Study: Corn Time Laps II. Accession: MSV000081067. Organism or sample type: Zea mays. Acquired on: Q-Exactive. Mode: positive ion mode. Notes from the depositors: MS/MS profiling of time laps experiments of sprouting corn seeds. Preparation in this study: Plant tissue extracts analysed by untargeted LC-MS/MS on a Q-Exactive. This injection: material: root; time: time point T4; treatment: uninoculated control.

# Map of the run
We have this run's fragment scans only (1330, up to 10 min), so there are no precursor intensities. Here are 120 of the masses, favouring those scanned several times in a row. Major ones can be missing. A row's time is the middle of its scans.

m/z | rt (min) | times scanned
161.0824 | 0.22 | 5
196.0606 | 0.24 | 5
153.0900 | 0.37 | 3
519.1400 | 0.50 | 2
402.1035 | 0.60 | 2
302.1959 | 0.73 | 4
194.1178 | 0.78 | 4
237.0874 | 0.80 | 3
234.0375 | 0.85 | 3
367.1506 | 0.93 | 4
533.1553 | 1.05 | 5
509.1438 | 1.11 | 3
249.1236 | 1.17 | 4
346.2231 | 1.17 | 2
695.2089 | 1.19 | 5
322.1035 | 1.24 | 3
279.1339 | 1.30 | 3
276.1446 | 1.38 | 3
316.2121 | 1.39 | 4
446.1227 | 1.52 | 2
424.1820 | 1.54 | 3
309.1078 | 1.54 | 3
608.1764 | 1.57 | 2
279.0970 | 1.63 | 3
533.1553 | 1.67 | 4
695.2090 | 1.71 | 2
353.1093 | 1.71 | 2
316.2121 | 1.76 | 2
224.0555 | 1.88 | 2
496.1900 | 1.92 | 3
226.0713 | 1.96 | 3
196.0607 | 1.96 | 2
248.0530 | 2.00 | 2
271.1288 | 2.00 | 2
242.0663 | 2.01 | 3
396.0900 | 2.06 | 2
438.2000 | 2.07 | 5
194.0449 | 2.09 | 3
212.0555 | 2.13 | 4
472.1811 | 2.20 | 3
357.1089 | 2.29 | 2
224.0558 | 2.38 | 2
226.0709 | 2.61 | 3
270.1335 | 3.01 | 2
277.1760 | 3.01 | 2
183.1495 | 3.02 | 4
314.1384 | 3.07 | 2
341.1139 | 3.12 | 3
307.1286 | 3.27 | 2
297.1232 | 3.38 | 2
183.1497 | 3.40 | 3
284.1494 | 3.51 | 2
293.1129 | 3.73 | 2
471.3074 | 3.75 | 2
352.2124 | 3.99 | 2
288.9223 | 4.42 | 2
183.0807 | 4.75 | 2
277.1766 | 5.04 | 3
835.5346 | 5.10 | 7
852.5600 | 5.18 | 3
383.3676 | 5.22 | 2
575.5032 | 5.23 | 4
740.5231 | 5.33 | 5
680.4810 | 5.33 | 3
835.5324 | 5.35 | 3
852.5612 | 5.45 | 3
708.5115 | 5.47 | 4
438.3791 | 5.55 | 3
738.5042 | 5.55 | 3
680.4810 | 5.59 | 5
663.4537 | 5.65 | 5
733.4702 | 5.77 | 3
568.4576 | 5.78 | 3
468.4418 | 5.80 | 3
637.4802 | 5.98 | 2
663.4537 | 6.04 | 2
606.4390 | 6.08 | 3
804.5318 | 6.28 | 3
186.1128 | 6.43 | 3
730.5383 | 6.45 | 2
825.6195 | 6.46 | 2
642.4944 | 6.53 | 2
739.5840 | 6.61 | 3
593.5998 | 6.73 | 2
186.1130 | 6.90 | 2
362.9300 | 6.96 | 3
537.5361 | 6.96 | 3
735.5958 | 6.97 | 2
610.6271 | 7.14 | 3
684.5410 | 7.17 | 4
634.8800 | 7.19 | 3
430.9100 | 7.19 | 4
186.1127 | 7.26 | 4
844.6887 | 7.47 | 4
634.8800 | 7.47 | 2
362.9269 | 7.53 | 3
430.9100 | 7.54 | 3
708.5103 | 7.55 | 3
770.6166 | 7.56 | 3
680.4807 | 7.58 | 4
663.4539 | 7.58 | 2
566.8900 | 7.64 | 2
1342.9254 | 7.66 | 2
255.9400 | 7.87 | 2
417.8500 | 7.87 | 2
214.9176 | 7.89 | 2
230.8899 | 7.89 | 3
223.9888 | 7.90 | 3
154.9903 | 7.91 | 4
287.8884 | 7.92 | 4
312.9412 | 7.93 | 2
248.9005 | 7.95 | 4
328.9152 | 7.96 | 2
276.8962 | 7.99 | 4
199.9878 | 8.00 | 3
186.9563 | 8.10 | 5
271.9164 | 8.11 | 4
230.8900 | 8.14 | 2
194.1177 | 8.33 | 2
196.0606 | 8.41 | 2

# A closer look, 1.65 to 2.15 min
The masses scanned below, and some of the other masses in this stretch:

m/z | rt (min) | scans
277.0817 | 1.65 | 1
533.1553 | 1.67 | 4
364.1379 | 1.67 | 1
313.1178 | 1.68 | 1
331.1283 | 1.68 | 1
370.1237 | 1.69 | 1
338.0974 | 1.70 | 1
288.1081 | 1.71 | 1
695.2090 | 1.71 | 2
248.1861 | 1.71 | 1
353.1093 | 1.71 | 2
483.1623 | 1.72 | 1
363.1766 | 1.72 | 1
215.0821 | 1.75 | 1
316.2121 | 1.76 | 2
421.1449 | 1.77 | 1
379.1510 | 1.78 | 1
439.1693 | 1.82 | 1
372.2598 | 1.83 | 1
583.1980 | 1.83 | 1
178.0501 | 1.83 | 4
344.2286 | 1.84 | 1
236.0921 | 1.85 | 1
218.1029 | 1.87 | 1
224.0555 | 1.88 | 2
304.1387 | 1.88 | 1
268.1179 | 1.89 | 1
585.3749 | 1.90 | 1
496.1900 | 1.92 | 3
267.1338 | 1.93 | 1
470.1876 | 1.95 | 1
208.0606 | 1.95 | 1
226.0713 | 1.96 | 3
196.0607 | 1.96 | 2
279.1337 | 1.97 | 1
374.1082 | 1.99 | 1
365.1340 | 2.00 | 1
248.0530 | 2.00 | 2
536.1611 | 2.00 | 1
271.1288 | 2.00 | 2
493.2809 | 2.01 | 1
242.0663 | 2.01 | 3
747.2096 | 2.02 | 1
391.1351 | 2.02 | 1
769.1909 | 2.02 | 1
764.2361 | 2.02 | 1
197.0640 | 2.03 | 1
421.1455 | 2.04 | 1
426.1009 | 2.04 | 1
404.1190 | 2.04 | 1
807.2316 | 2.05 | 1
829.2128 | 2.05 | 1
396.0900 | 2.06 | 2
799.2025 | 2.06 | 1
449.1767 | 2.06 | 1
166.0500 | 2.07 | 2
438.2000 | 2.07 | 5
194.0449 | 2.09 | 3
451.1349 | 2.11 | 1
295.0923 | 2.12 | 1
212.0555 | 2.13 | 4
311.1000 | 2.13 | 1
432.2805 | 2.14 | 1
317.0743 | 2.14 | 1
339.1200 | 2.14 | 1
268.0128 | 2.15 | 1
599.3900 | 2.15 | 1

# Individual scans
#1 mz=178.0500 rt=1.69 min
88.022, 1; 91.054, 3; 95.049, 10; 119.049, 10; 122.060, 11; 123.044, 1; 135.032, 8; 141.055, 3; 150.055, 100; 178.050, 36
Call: The ion is C9H8NO3+.
Peaks: 95.049: C6H7O+ (C3HNO2 lost) | 119.049: C8H7O+ (CHNO2 lost) | 122.060: C7H8NO+ (C2O2 lost) | 150.055: C8H8NO2+ (CO lost) | 178.050: C9H8NO3+ (precursor)

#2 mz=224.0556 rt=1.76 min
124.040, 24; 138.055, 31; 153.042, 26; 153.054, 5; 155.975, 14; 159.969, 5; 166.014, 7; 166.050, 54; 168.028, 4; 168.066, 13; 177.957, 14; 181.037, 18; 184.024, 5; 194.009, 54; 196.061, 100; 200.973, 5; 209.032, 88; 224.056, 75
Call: Tentative composition C10H10NO5+.
Peaks: 124.040: C6H6NO2+ | 138.055: C7H8NO2+ (C3H2O3 lost) | 153.042: C7H7NO3+• | 153.054: C8H9O3+ (C2HNO2 lost) | 166.014: C7H4NO4+ (C3H6O lost) | 166.050: C8H8NO3+ (C2H2O2 lost) | 168.028: C7H6NO4+ (C3H4O lost) | 168.066: C8H10NO3+ (C2O2 lost) | 181.037: C8H7NO4+• | 184.024: C7H6NO5+ (C3H4 lost) | 196.061: C9H10NO4+ (CO lost) | 209.032: C9H7NO5+• | 224.056: C10H10NO5+ (precursor)

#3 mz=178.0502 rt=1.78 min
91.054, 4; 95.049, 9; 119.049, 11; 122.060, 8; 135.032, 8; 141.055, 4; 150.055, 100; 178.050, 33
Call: The ion is C9H8NO3+.
Peaks: 95.049: C6H7O+ (C3HNO2 lost) | 119.049: C8H7O+ (CHNO2 lost) | 122.060: C7H8NO+ (C2O2 lost) | 150.055: C8H8NO2+ (CO lost) | 178.050: C9H8NO3+ (precursor)

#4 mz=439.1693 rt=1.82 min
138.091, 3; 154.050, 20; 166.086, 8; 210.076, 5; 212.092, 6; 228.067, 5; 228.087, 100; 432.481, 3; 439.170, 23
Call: Formula candidates: C20H27N2O9+ 0.09. Small ions: 154.050 C7H8NO3+.

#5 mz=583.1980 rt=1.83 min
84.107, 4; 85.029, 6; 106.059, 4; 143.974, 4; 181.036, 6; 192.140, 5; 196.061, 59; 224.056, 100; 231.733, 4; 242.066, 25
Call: C22H35N2O16+; most likely C22H31NO16 as [M+NH4]+. No structure assigned.
Peaks: 85.029: C4H5O2+ | 196.061: C9H10NO4+ | 224.056: C10H10NO5+ | 242.066: C10H12NO6+

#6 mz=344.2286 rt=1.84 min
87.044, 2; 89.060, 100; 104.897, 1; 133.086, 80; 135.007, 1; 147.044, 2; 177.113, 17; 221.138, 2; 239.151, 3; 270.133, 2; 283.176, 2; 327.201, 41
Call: Best structure, with high confidence: heptaethylene glycol, OCCOCCOCCOCCOCCOCCOCCO (C14H30O8, [M+NH4]+). Class: Organooxygen compounds.
Candidates for C14H30O8 [M+NH4]+, with the chance of each: 0.96 heptaethylene glycol, OCCOCCOCCOCCOCCOCCOCCO | 0.04 none of these
Peaks: 89.060: C4H9O2+ (piece *CCOCCO) | 133.086: C6H13O3+ (piece *CCOCCOCCO) | 177.113: C8H17O4+ (piece *CCOCCOCCOCCO) | 327.201: C14H31O8+ (NH3 lost)

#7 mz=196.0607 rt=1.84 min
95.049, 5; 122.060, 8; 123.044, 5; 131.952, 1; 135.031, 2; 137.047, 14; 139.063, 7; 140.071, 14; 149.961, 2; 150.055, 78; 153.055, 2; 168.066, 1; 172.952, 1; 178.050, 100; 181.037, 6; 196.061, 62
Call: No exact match. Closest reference: DIBOA, O=C1C(O)Oc2ccccc2N1O ([M+H]+ 182.0448), shifted by +14.0157 (+CH2). 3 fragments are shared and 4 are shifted. Ion C9H10NO4+, neutral C9H9NO4. Suggests one more CH2 (methylated form or homolog). The formula is firmer than the structure.
Peaks: 95.049: C6H7O+ | 122.060: C7H8NO+ (C2H2O3 lost) | 123.044: C7H7O2+ (C2H3NO2 lost) | 137.047: C7H7NO2+• | 150.055: C8H8NO2+ (CH2O2 lost) | 168.066: C8H10NO3+ (CO lost) | 178.050: C9H8NO3+ (H2O lost) | 196.061: C9H10NO4+ (precursor)

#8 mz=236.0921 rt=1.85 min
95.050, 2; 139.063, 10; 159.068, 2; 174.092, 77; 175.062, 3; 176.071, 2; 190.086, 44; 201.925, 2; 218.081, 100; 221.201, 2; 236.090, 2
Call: C12H14NO4+; most likely C12H13NO4 as [M+H]+. No structure assigned.
Peaks: 139.063: C7H9NO2+• | 174.092: C11H12NO+ (CH2O3 lost) | 190.086: C11H12NO2+ (CH2O2 lost) | 218.081: C12H12NO3+ (H2O lost) | 236.090: C12H14NO4+ (precursor)

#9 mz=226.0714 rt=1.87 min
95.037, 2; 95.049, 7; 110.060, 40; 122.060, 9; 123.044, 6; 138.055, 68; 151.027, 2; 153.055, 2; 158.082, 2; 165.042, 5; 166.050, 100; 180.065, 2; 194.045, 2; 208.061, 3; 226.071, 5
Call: The ion is C10H12NO5+.
Peaks: 95.049: C6H7O+ | 110.060: C6H8NO+ | 122.060: C7H8NO+ | 123.044: C7H7O2+ | 138.055: C7H8NO2+ (C3H4O3 lost) | 166.050: C8H8NO3+ (C2H4O2 lost) | 226.071: C10H12NO5+ (precursor)

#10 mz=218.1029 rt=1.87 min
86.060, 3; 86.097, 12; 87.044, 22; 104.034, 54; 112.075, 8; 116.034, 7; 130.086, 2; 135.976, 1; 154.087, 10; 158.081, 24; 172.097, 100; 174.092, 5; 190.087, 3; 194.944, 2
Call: C9H16NO5+; most likely C9H15NO5 as [M+H]+. No structure assigned. Class: Carboxylic acids and derivatives.
Candidates for C9H15NO5 [M+H]+, with the chance of each: 0.12 2-[(2-carboxyacetyl)amino]-3-methylpentanoic acid, CCC(C)C(NC(=O)CC(=O)O)C(=O)O (in silico) | 0.03 2-[(2-carboxyacetyl)amino]-4-methylpentanoic acid, CC(C)CC(NC(=O)CC(=O)O)C(=O)O (in silico) | 0.85 none of these
Peaks: 86.097: C5H12N+ | 87.044: C4H7O2+ | 104.034: C3H6NO3+ | 112.075: C6H10NO+ | 116.034: C4H6NO3+ | 154.087: C8H12NO2+ (CH2O2 + H2O lost) | 158.081: C7H12NO3+ (C2H4O2 lost) | 172.097: C8H14NO3+ (CH2O2 lost)

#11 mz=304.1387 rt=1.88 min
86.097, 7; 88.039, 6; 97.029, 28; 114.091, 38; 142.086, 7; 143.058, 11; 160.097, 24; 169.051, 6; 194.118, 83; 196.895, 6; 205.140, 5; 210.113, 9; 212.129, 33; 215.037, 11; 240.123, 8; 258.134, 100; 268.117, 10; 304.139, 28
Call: The ion is C13H22NO7+. Class: Carboxylic acids and derivatives.
Peaks: 86.097: C5H12N+ | 88.039: C3H6NO2+ | 97.029: C5H5O2+ | 114.091: C6H12NO+ | 142.086: C7H12NO2+ | 160.097: C7H14NO3+ | 194.118: C11H16NO2+ | 210.113: C11H16NO3+ (C2H6O4 lost) | 212.129: C11H18NO3+ (C2H4O4 lost) | 240.123: C12H18NO4+ (CH2O2 + H2O lost) | 258.134: C12H20NO5+ (CH2O2 lost) | 268.117: C13H18NO5+ (2 H2O lost) | 304.139: C13H22NO7+ (precursor)

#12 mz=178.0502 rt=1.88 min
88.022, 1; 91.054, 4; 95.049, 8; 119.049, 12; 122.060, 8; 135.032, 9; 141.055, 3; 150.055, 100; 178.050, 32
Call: The ion is C9H8NO3+.
Peaks: 95.049: C6H7O+ (C3HNO2 lost) | 119.049: C8H7O+ (CHNO2 lost) | 122.060: C7H8NO+ (C2O2 lost) | 150.055: C8H8NO2+ (CO lost) | 178.050: C9H8NO3+ (precursor)

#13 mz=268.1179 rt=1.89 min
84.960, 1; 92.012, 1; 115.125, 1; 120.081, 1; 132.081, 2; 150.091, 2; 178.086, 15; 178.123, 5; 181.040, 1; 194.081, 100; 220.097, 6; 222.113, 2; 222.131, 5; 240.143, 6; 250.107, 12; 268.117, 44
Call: C13H18NO5+; most likely C13H17NO5 as [M+H]+. No structure assigned.
Peaks: 178.086: C10H12NO2+ (C3H6O3 lost) | 178.123: C11H16NO+ (C2H2O4 lost) | 194.081: C10H12NO3+ (C3H6O2 lost) | 220.097: C12H14NO3+ (CH4O2 lost) | 250.107: C13H16NO4+ (H2O lost) | 268.117: C13H18NO5+ (precursor)

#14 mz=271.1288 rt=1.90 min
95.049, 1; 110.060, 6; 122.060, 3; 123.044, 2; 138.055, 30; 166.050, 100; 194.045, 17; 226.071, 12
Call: Tentative composition C12H19N2O5+.
Candidates for C12H15NO5 [M+NH4]+, with the chance of each: 0.11 CCOC1Oc2cc(OC)ccc2N(OC)C1=O (in silico) | 0.89 none of these
Peaks: 110.060: C6H8NO+ | 138.055: C7H8NO2+ | 166.050: C8H8NO3+ | 194.045: C9H8NO4+ | 226.071: C10H12NO5+ (C2H7N lost)

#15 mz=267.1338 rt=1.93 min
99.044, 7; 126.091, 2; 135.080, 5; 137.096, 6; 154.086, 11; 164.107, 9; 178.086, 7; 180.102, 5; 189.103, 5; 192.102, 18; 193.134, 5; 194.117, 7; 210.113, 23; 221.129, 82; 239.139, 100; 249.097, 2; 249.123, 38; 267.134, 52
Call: The ion is C13H19N2O4+.
Peaks: 99.044: C5H7O2+ | 135.080: C9H11O+ | 137.096: C9H13O+ | 154.086: C8H12NO2+ | 164.107: C10H14NO+ | 178.086: C10H12NO2+ (C3H7NO2 lost) | 180.102: C10H14NO2+ (C3H5NO2 lost) | 189.103: C11H13N2O+ (C2H6O3 lost) | 192.102: C11H14NO2+ (C2H5NO2 lost) | 193.134: C11H17N2O+ (C2H2O3 lost) | 194.117: C11H16NO2+ (C2H3NO2 lost) | 210.113: C11H16NO3+ (C2H3NO lost) | 221.129: C12H17N2O2+ (CH2O2 lost) | 239.139: C12H19N2O3+ (CO lost) | 249.123: C13H17N2O3+ (H2O lost) | 267.134: C13H19N2O4+ (precursor)

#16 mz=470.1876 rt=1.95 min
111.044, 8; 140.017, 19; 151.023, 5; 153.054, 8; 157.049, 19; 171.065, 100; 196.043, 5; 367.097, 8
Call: C18H32NO13+; most likely C18H28O13 as [M+NH4]+. No structure assigned.
Peaks: 111.044: C6H7O2+ | 151.023: C4H7O6+ | 153.054: C8H9O3+ | 157.049: C7H9O4+ | 171.065: C8H11O4+

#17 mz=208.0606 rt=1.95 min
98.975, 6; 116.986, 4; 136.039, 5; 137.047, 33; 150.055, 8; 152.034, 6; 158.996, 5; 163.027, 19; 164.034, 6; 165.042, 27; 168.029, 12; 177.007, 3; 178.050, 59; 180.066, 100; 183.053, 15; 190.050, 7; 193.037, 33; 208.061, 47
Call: The ion is C10H10NO4+.
Peaks: 136.039: C7H6NO2+ (C3H4O2 lost) | 137.047: C7H7NO2+• | 150.055: C8H8NO2+ (C2H2O2 lost) | 152.034: C7H6NO3+ (C3H4O lost) | 163.027: C8H5NO3+• | 164.034: C8H6NO3+ (C2H4O lost) | 165.042: C8H7NO3+• | 168.029: C7H6NO4+ (C3H4 lost) | 178.050: C9H8NO3+ (CH2O lost) | 180.066: C9H10NO3+ (CO lost) | 183.053: C8H9NO4+• | 190.050: C10H8NO3+ (H2O lost) | 193.037: C9H7NO4+• | 208.061: C10H10NO4+ (precursor)

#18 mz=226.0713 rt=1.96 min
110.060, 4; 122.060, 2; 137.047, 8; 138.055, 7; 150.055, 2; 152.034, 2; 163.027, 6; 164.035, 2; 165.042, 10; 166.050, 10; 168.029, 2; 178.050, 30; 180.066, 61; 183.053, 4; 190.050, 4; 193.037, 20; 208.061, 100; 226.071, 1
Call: The ion is C10H12NO5+.
Peaks: 110.060: C6H8NO+ | 138.055: C7H8NO2+ (C3H4O3 lost) | 165.042: C8H7NO3+• | 166.050: C8H8NO3+ (C2H4O2 lost) | 178.050: C9H8NO3+ (CH4O2 lost) | 180.066: C9H10NO3+ (CH2O2 lost) | 193.037: C9H7NO4+• | 208.061: C10H10NO4+ (H2O lost) | 226.071: C10H12NO5+ (precursor)

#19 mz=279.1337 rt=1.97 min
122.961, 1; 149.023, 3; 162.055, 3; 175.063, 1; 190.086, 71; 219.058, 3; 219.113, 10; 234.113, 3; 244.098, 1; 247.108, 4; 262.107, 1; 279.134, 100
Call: Tentative composition C14H19N2O4+. Possibly formed in the source.
Peaks: 149.023: C8H5O3+ | 162.055: C9H8NO2+ | 190.086: C11H12NO2+ (C3H7NO2 lost) | 219.113: C12H15N2O2+ (C2H4O2 lost) | 247.108: C13H15N2O3+ (CH4O lost) | 279.134: C14H19N2O4+ (precursor)

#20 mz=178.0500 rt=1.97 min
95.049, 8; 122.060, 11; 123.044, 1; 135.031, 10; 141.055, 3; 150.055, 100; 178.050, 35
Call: The ion is C9H8NO3+.
Peaks: 95.049: C6H7O+ (C3HNO2 lost) | 122.060: C7H8NO+ (C2O2 lost) | 150.055: C8H8NO2+ (CO lost) | 178.050: C9H8NO3+ (precursor)

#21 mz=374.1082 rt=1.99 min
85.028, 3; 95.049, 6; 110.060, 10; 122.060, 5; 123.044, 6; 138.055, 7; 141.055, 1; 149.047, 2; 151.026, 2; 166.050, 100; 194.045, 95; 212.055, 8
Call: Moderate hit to DIMBOA + O-Hex, COc1ccc2c(c1)OC(OC1OC(CO)C(O)C(O)C1O)C(=O)N2O; C15H19NO10 as [M+H]+. The formula is firmer than the structure. Belongs to Organooxygen compounds.
Peaks: 85.028: C4H5O2+ | 95.049: C6H7O+ | 110.060: C6H8NO+ | 122.060: C7H8NO+ | 138.055: C7H8NO2+ | 166.050: C8H8NO3+ | 194.045: C9H8NO4+ | 212.055: C9H10NO5+

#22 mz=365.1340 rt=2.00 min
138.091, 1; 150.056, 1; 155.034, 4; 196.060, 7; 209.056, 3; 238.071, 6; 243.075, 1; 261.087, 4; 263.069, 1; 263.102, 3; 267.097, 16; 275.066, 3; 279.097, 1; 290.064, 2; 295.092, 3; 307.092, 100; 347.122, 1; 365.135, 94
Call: Formula candidates: C17H21N2O7+ 0.87. The first would be C17H20N2O7 as [M+H]+. Under C17H21N2O7+: peaks explained: 307.092 C14H15N2O6+, 267.097 C12H15N2O5+, 238.071 C11H12NO5+, 196.060 C9H10NO4+.

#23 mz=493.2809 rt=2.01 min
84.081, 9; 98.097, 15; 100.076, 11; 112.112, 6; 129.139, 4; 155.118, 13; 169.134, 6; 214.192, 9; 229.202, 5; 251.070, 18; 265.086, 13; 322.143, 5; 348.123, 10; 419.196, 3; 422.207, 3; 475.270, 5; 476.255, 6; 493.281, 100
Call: [M+H]+ of C28H36N4O4; a weak lead is O=C1C2c3cc(ccc3OC2c2ccc(O)cc2)C2CC(O)=NCCCN1CCCCNCCCN2 or something close to it.
Candidates for C28H36N4O4 [M+H]+, with the chance of each: 0.28 O=C1C2c3cc(ccc3OC2c2ccc(O)cc2)C2CC(O)=NCCCN1CCCCNCCCN2 | 0.17 O=C1CC2NCCCNCCCCN(CCCN1)C(=O)C=Cc1ccc(O)c(c1)Oc1ccc2cc1 | 0.05 O=C1CC2NCCCCNCCCN(CCCN1)C(=O)C1c3cc2ccc3OC1c1ccc(O)cc1 | 0.04 O=C1CC2NCCCNCCCCN(CCCN1)C(=O)C1c3c(cccc32)OC1c1ccc(O)cc1 | 0.46 none of these
Peaks: 84.081: C5H10N+ | 98.097: C6H12N+ | 100.076: C5H10NO+ | 112.112: C7H14N+ | 129.139: C7H17N2+ | 155.118: C8H15N2O+ | 169.134: C9H17N2O+ | 214.192: C11H24N3O+ | 229.202: C11H25N4O+ | 251.070: C16H11O3+ | 265.086: C17H13O3+ | 322.143: C20H20NO3+ | 348.123: C21H18NO4+ | 419.196: C25H27N2O4+ (C3H10N2 lost) | 422.207: C24H28N3O4+ (C4H9N lost) | 475.270: C28H35N4O3+ (H2O lost) | 476.255: C28H34N3O4+ (NH3 lost) | 493.281: C28H37N4O4+ (precursor)

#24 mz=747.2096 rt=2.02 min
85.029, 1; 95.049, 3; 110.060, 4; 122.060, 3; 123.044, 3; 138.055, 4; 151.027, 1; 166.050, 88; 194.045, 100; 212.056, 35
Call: Appears at about the same time as scan 21, and the two masses fit one molecule, C15H19NO10, as [M+H]+ there and [2M+H]+ here. The ion is then C30H39N2O20+.
Peaks: 110.060: C6H8NO+ | 166.050: C8H8NO3+ | 194.045: C9H8NO4+ | 212.056: C9H10NO5+

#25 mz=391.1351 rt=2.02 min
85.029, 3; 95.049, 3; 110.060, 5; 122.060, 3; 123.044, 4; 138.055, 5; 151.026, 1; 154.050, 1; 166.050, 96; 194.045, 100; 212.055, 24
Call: Appears at about the same time as scan 21, and together they fit one molecule, C15H19NO10, as [M+H]+ there and [M+NH4]+ here. [M+NH4]+ of C15H19NO10; probably DIMBOA + O-Hex, COc1ccc2c(c1)OC(OC1OC(CO)C(O)C(O)C1O)C(=O)N2O or a near isomer. Class: Organooxygen compounds.
Peaks: 110.060: C6H8NO+ | 123.044: C7H7O2+ | 138.055: C7H8NO2+ | 166.050: C8H8NO3+ | 194.045: C9H8NO4+ | 212.055: C9H10NO5+

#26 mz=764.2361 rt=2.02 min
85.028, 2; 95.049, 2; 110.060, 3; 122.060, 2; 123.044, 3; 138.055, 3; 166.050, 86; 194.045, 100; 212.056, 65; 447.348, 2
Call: Comes out with scan 25, and the two masses fit one molecule, C15H19NO10, as [M+NH4]+ there and [2M+NH4]+ here. [2M+NH4]+ of C15H19NO10; a weak lead is DIMBOA + O-Hex, COc1ccc2c(c1)OC(OC1OC(CO)C(O)C(O)C1O)C(=O)N2O or something close to it. Another ion of the same compound would help confirm this.
Peaks: 166.050: C8H8NO3+ | 194.045: C9H8NO4+ | 212.056: C9H10NO5+

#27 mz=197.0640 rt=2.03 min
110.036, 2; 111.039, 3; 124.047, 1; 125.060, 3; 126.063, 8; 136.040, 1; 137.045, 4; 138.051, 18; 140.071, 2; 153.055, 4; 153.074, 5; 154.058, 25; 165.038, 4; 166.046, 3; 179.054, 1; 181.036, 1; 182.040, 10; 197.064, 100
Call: The ion is C9H10NO4+. The selected precursor is its M+1 isotope peak.

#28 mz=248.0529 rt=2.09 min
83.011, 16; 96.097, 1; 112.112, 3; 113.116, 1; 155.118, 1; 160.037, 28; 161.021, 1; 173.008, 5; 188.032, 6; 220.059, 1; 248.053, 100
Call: Tentatively HDMBOA, COc1ccc2c(c1)OC(O)C(=O)N2OC (C10H11NO5, [M+Na]+). Another ion of the same compound would help confirm this.
Peaks: 83.011: C2H4NaO2+ | 160.037: C7H7NNaO2+ (C3H4O3 lost) | 161.021: C7H6NaO3+ (C3H5NO2 lost) | 173.008: C7H4NNaO3+• | 188.032: C8H7NNaO3+ (C2H4O2 lost) | 220.059: C9H11NNaO4+ (CO lost) | 248.053: C10H11NNaO5+ (precursor)

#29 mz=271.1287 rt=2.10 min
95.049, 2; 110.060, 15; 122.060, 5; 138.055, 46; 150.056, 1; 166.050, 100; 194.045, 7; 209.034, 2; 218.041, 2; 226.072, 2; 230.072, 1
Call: Tentative composition C12H19N2O5+.
Candidates for C12H15NO5 [M+NH4]+, with the chance of each: 0.11 CCOC1Oc2cc(OC)ccc2N(OC)C1=O (in silico) | 0.89 none of these
Peaks: 110.060: C6H8NO+ | 122.060: C7H8NO+ | 138.055: C7H8NO2+ | 166.050: C8H8NO3+ | 194.045: C9H8NO4+

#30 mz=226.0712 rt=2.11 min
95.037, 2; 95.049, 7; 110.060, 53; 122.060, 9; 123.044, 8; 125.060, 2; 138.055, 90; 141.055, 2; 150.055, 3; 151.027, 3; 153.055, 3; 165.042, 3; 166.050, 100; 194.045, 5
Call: Comes out with scan 28, and the two masses fit one molecule, C10H11NO5, as [M+Na]+ there and [M+H]+ here. Formula C10H11NO5, ion [M+H]+. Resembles HDMBOA (COc1ccc2c(c1)OC(O)C(=O)N2OC) but not peak for peak; possibly an isomer. Belongs to Organoheterocyclic compounds / Benzoxazines.
Peaks: 110.060: C6H8NO+ | 122.060: C7H8NO+ | 138.055: C7H8NO2+ (C3H4O3 lost) | 150.055: C8H8NO2+ (C2H4O3 lost) | 166.050: C8H8NO3+ (C2H4O2 lost)

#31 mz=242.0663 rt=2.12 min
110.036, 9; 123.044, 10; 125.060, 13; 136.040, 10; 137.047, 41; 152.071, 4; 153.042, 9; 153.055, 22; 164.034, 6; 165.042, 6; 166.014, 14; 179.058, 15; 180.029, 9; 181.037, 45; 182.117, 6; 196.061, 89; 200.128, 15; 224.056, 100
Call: The ion is C10H12NO6+.
Peaks: 123.044: C7H7O2+ | 125.060: C7H9O2+ | 136.040: C7H6NO2+ | 137.047: C7H7NO2+• | 152.071: C8H10NO2+ (C2H2O4 lost) | 153.055: C8H9O3+ (C2H3NO3 lost) | 164.034: C8H6NO3+ (C2H6O3 lost) | 166.014: C7H4NO4+ (C3H8O2 lost) | 179.058: C9H9NO3+• | 180.029: C8H6NO4+ (C2H6O2 lost) | 181.037: C8H7NO4+• | 196.061: C9H10NO4+ (CH2O2 lost) | 224.056: C10H10NO5+ (H2O lost)

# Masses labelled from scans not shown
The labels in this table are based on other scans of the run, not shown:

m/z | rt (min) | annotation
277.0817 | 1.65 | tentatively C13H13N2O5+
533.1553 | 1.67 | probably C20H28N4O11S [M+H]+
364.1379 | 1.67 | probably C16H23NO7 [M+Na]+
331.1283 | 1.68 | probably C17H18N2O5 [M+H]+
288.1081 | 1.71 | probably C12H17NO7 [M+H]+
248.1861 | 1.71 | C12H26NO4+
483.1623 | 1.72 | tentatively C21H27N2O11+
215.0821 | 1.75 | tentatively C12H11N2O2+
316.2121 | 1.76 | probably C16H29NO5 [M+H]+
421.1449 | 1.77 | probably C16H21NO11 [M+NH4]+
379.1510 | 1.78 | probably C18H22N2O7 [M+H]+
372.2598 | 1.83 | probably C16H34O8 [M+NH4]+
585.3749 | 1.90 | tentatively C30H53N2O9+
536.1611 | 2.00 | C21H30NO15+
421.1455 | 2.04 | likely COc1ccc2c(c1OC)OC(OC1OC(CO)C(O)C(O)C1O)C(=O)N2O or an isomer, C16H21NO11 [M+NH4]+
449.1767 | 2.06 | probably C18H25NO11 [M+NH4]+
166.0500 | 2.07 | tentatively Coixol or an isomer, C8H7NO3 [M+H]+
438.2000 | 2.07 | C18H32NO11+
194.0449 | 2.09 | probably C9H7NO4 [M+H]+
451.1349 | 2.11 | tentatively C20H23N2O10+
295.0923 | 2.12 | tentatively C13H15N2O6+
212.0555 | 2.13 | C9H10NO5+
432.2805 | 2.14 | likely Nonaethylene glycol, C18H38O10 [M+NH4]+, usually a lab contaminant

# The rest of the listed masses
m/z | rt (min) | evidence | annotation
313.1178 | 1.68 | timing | probably [M+H-H2O]+ of the molecule that gives 331.1283 (C17H18N2O5)
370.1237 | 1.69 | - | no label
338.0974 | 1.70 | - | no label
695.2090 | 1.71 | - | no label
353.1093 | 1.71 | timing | probably [M+Na]+ of the molecule that gives 331.1283 (C17H18N2O5)
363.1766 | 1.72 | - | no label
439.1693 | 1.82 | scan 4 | no label
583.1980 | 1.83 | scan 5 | probably C22H31NO16 [M+NH4]+
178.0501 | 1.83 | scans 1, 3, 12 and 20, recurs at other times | C9H8NO3+ (perhaps background, or a peak's tail)
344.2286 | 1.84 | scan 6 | heptaethylene glycol, C14H30O8 [M+NH4]+, usually a lab contaminant
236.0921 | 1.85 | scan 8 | probably C12H13NO4 [M+H]+
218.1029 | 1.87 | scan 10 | probably C9H15NO5 [M+H]+
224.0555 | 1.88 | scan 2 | tentatively C10H10NO5+
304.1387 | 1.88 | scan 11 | C13H22NO7+
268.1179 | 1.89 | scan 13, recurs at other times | probably C13H17NO5 [M+H]+ (perhaps background, or a peak's tail)
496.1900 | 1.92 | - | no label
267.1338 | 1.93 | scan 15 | C13H19N2O4+
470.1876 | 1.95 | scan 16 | probably C18H28O13 [M+NH4]+
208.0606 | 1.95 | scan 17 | C10H10NO4+
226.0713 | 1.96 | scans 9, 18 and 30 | tentatively HDMBOA or an isomer, C10H11NO5 [M+H]+
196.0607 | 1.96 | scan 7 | probably C9H9NO4 [M+H]+
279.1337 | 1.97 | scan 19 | tentatively C14H19N2O4+
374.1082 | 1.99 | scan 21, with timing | probably [M+H]+ of the molecule that gives 391.1351 (likely DIMBOA + O-Hex or an isomer)
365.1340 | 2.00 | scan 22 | no label
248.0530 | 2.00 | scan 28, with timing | probably [M+Na]+ of the molecule that gives 226.0713 (tentatively HDMBOA or an isomer)
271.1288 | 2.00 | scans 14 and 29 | tentatively C12H19N2O5+
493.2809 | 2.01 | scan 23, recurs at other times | tentatively O=C1C2c3cc(ccc3OC2c2ccc(O)cc2)C2CC(O)=NCCCN1CCCCNCCCN2 or an isomer, C28H36N4O4 [M+H]+ (perhaps background, or a peak's tail)
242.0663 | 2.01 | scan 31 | C10H12NO6+
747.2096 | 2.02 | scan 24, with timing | probably [2M+H]+ of the molecule that gives 391.1351 (likely DIMBOA + O-Hex or an isomer)
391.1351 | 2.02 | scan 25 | likely DIMBOA + O-Hex or an isomer, C15H19NO10 [M+NH4]+
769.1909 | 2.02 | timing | probably [2M+Na]+ of the molecule that gives 391.1351 (likely DIMBOA + O-Hex or an isomer)
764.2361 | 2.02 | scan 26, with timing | probably [2M+NH4]+ of the molecule that gives 391.1351 (likely DIMBOA + O-Hex or an isomer)
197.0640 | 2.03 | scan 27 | perhaps an isotope peak of C9H10NO4+
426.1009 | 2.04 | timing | probably [M+Na]+ of the molecule that gives 421.1455 (C16H21NO11)
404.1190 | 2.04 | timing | probably [M+H]+ of the molecule that gives 421.1455 (C16H21NO11)
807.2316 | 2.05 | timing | probably [2M+H]+ of the molecule that gives 421.1455 (C16H21NO11)
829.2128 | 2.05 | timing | probably [2M+Na]+ of the molecule that gives 421.1455 (C16H21NO11)
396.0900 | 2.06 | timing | probably [M+Na]+ of the molecule that gives 391.1351 (likely DIMBOA + O-Hex or an isomer)
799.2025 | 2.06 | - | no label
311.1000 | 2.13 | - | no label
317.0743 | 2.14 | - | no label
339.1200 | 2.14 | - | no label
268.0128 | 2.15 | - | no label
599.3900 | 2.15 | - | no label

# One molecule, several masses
- At 1.68 min, 3 masses probably come from one molecule, C17H18N2O5: 331.1283 [M+H]+, 353.1093 [M+Na]+ and 313.1178 [M+H-H2O]+.
- At 1.96 min, 2 masses probably come from one molecule, tentatively HDMBOA or an isomer (C10H11NO5): 226.0713 [M+H]+ and 248.0530 [M+Na]+.
- At 2.02 min, 6 masses probably come from one molecule, likely DIMBOA + O-Hex or an isomer (C15H19NO10): 391.1351 [M+NH4]+, 374.1082 [M+H]+, 396.0900 [M+Na]+, 747.2096 [2M+H]+, 769.1909 [2M+Na]+ and 764.2361 [2M+NH4]+.
- At 2.04 min, 5 masses probably come from one molecule, likely COc1ccc2c(c1OC)OC(OC1OC(CO)C(O)C(O)C1O)C(=O)N2O or an isomer (C16H21NO11): 421.1455 [M+NH4]+, 404.1190 [M+H]+, 426.1009 [M+Na]+, 807.2316 [2M+H]+ and 829.2128 [2M+Na]+.